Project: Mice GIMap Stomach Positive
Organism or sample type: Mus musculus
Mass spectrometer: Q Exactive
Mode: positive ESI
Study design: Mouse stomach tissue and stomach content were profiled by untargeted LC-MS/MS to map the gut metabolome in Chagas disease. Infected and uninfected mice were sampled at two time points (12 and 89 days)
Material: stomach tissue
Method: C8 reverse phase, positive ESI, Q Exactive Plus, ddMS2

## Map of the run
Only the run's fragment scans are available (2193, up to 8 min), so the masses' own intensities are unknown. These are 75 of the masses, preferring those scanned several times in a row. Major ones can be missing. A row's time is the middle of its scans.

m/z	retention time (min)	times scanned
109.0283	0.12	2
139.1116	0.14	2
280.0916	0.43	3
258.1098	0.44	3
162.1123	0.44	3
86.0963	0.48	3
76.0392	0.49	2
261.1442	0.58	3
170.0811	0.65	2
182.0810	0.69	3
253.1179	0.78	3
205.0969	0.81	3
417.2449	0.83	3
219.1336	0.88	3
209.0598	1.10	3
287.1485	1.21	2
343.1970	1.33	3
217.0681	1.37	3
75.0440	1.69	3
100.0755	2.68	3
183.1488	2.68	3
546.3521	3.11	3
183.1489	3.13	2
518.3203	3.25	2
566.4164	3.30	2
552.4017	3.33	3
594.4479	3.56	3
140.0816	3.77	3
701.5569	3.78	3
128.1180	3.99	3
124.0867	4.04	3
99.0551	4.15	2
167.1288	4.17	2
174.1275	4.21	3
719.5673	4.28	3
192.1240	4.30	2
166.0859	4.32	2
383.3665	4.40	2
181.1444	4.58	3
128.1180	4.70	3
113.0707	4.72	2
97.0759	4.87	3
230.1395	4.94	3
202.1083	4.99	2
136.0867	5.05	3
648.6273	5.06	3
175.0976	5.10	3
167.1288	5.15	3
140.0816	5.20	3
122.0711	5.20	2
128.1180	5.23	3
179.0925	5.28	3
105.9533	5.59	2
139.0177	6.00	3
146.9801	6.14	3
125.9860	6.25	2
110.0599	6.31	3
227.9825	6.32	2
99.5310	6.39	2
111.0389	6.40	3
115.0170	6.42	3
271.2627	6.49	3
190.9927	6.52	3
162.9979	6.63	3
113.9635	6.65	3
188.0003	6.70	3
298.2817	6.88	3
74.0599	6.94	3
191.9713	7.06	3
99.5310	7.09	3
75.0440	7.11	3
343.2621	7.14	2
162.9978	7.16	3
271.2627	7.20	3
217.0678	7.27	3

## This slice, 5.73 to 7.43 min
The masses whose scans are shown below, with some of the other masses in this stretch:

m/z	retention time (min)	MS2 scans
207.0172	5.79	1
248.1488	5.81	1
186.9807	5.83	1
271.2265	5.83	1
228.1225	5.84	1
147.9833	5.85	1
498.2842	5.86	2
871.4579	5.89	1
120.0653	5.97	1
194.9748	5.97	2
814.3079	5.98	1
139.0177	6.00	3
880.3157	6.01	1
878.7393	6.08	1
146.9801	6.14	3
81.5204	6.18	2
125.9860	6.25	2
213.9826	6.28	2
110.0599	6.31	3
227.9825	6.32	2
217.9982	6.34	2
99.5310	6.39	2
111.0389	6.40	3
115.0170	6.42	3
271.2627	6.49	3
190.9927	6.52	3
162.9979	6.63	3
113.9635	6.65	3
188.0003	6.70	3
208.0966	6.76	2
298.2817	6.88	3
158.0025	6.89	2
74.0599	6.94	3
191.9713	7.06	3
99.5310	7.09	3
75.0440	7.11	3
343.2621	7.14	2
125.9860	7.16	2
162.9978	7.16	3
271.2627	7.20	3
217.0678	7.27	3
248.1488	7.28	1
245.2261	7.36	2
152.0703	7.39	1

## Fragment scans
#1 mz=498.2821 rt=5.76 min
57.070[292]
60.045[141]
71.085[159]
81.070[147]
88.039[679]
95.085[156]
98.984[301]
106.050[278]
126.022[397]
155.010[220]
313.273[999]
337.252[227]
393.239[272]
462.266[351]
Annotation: Tentatively the lipid LPS 16:0 (C22H44NO9P, [M+H]+). This scan alone may not settle the call.
Peaks:
- 393.239 C19H38O6P+ loss of C3H7NO3
- 313.273 C19H37O3+ loss of C3H8NO6P
- 155.010 C3H8O5P+
- 106.050 C3H8NO3+
- 98.984 H4O4P+
- 95.085 C7H11+
- 88.039 C3H6NO2+
- 81.070 C6H9+
- 71.085 C5H11+
- 60.045 C2H6NO+
- 57.070 C4H9+

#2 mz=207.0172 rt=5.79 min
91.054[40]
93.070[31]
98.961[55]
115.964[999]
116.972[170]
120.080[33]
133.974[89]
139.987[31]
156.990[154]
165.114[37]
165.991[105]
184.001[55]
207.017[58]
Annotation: Likely inorganic or metal-containing ion.

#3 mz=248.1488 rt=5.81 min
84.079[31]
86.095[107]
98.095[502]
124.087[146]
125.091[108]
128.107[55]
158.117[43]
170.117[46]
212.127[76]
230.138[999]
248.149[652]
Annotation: Best ion formula, uncertain: C11H22NO5+. Another ion of the same compound would help confirm this.
Peaks:
- 248.149 precursor
- 230.138 C11H20NO4+ loss of H2O
- 212.127 C11H18NO3+ loss of 2 H2O
- 170.117 C9H16NO2+ loss of C2H6O3
- 158.117 C8H16NO2+ loss of C3H6O3
- 128.107 C7H14NO+ loss of C4H8O4

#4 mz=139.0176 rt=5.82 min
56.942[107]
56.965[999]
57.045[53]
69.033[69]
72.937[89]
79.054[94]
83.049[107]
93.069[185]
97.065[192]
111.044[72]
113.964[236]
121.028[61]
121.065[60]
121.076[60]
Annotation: Reads as calcium adduct ion (CaC4H7N2O+). This scan alone may not settle the call.

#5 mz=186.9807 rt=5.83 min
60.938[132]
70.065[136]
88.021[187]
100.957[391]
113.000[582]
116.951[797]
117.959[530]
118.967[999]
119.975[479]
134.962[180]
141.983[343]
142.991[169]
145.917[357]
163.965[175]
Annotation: Likely inorganic or metal-containing ion.

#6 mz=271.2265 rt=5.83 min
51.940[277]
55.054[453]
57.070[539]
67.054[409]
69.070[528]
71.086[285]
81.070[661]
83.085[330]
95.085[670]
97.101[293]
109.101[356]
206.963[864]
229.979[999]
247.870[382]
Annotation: Best ion formula, uncertain: C16H31O3+.
Peaks:
- 109.101 C8H13+ loss of C8H18O3
- 97.101 C7H13+ loss of C9H18O3
- 95.085 C7H11+ loss of C9H20O3
- 83.085 C6H11+ loss of C10H20O3
- 81.070 C6H9+ loss of C10H22O3
- 71.086 C5H11+
- 69.070 C5H9+
- 67.054 C5H7+
- 57.070 C4H9+
- 55.054 C4H7+

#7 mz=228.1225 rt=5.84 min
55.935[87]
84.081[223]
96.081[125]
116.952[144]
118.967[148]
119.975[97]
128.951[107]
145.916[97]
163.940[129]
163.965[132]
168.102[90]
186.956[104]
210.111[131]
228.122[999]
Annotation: Composition C11H18NO4+; not identified further. Another ion of the same compound would help confirm this.

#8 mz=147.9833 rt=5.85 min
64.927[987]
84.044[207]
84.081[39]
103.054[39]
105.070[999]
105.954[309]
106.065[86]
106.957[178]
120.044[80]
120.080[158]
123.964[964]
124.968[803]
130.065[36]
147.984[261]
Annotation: Likely inorganic or metal-containing ion.

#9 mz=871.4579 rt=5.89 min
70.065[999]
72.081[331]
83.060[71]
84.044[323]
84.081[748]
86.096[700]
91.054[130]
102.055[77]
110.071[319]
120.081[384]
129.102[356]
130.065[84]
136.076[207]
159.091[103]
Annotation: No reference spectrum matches. No confident formula. Small ions: 159.091 C10H11N2+, 136.076 C8H10NO+, 130.065 C9H8N+, 129.102 C6H13N2O+, 120.081 C8H10N+, 110.071 C5H8N3+, 102.055 C4H8NO2+, 91.054 C7H7+, 86.096 C5H12N+, 84.081 C5H10N+, 84.044 C4H6NO+, 83.060 C4H7N2+, 72.081 C4H10N+, 70.065 C4H8N+.

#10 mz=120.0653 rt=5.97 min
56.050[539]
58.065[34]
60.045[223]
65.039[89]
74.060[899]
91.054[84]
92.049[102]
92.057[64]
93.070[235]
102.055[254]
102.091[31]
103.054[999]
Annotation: Ion C4H10NO3+, likely [M+H]+ of C4H9NO3; structure open. Likely class: Carboxylic acids and derivatives.
Structure candidates for C4H9NO3 [M+H]+, most likely first:
- threonine, CC(O)C(N)C(=O)O (0.29)
- O=C(O)CNCCO (0.07)
- not listed (0.64)
Peaks:
- 102.055 C4H8NO2+ loss of H2O
- 74.060 C3H8NO+ loss of CH2O2
- 60.045 C2H6NO+ loss of C2H4O2
- 56.050 C3H6N+ loss of CH2O2 + H2O

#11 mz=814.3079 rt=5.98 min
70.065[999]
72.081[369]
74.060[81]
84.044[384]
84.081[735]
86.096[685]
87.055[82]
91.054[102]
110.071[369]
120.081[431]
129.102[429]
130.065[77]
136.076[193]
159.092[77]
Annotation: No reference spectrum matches. No confident formula. Small ions: 159.092 C10H11N2+, 136.076 C8H10NO+, 130.065 C9H8N+, 129.102 C6H13N2O+, 120.081 C8H10N+, 110.071 C5H8N3+, 91.054 C7H7+, 87.055 C3H7N2O+, 86.096 C5H12N+, 84.081 C5H10N+, 84.044 C4H6NO+, 74.060 C3H8NO+, 72.081 C4H10N+, 70.065 C4H8N+.

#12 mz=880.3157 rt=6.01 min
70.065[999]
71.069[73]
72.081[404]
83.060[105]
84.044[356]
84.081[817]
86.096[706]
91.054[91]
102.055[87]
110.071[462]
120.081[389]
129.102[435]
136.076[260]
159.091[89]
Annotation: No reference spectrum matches. No confident formula. Small ions: 159.091 C10H11N2+, 136.076 C8H10NO+, 129.102 C6H13N2O+, 120.081 C8H10N+, 110.071 C5H8N3+, 102.055 C4H8NO2+, 91.054 C7H7+, 86.096 C5H12N+, 84.081 C5H10N+, 84.044 C4H6NO+, 83.060 C4H7N2+, 72.081 C4H10N+, 70.065 C4H8N+.

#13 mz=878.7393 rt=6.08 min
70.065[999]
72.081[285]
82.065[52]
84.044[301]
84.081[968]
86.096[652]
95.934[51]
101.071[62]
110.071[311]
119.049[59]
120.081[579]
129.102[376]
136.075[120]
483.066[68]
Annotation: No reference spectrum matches. No confident formula. Small ions: 136.075 C8H10NO+, 129.102 C6H13N2O+, 120.081 C8H10N+, 110.071 C5H8N3+, 101.071 C4H9N2O+, 86.096 C5H12N+, 84.081 C5H10N+, 84.044 C4H6NO+, 82.065 C5H8N+, 72.081 C4H10N+, 70.065 C4H8N+.

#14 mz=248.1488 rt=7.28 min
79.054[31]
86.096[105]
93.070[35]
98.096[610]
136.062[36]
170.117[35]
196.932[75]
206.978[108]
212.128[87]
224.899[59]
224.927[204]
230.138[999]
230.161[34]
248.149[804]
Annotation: Ion C11H22NO5+, likely [M+H]+ of C11H21NO5; structure open.
Structure candidates for C11H21NO5 [M+H]+, most likely first:
- OCC1OC(O)(CN2CCCCC2)C(O)C1O (0.28)
- 2-(piperidin-1-ylmethyl)oxane-2,3,4,5-tetrol, OC1COC(O)(CN2CCCCC2)C(O)C1O (0.12)
- OCC1(O)OC(CN2CCCCC2)C(O)C1O (0.06)
- OC1OC(CN2CCCCC2)C(O)C(O)C1O (in silico) (0.04)
- not listed (0.50)
Peaks:
- 248.149 precursor
- 230.138 C11H20NO4+ loss of H2O
- 212.128 C11H18NO3+ loss of 2 H2O
- 98.096 C6H12N+ loss of C5H10O5
- 86.096 C5H12N+ loss of C6H10O5

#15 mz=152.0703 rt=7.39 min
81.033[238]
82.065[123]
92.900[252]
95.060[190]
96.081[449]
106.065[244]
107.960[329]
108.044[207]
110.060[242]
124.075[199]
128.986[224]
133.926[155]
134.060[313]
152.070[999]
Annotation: Composition C8H10NO2+; not identified further.
Peaks:
- 152.070 precursor
- 134.060 C8H8NO+ loss of H2O
- 124.075 C7H10NO+ loss of CO
- 110.060 C6H8NO+ loss of C2H2O
- 108.044 C6H6NO+ loss of C2H4O
- 106.065 C7H8N+ loss of CH2O2
- 96.081 C6H10N+ loss of C2O2
- 82.065 C5H8N+ loss of C3H2O2
- 81.033 C5H5O+ loss of C3H5NO

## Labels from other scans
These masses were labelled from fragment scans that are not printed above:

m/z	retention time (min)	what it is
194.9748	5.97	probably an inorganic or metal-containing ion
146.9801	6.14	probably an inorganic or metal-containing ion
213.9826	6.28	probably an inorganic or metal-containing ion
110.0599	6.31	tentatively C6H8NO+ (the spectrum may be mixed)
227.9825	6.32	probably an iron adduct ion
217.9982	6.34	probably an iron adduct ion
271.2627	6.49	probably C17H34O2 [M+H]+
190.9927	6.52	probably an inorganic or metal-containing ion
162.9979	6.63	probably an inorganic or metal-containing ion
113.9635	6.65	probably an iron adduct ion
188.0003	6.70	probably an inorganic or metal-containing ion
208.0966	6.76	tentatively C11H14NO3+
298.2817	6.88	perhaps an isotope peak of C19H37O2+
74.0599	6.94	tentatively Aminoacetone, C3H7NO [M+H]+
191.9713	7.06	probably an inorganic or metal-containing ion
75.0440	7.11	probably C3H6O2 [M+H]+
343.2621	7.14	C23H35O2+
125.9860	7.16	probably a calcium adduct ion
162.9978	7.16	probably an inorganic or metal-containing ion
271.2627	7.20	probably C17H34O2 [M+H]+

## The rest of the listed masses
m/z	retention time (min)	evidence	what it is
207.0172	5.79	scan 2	probably an inorganic or metal-containing ion
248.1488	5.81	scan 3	tentatively C11H22NO5+
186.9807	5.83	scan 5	probably an inorganic or metal-containing ion
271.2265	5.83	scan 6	tentatively C16H31O3+
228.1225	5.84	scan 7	probably C11H18NO4+
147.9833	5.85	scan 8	probably an inorganic or metal-containing ion
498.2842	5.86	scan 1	tentatively LPS 16:0, C22H44NO9P [M+H]+
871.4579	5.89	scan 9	not assigned
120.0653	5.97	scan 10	probably C4H9NO3 [M+H]+
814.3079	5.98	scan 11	not assigned
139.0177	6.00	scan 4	probably a calcium adduct ion
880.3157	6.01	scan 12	not assigned
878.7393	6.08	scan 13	not assigned
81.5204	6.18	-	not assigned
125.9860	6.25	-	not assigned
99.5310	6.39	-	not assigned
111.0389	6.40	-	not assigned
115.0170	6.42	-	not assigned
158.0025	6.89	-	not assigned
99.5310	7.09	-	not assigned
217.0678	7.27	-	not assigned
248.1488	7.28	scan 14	probably C11H21NO5 [M+H]+
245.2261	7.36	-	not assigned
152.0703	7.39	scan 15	C8H10NO2+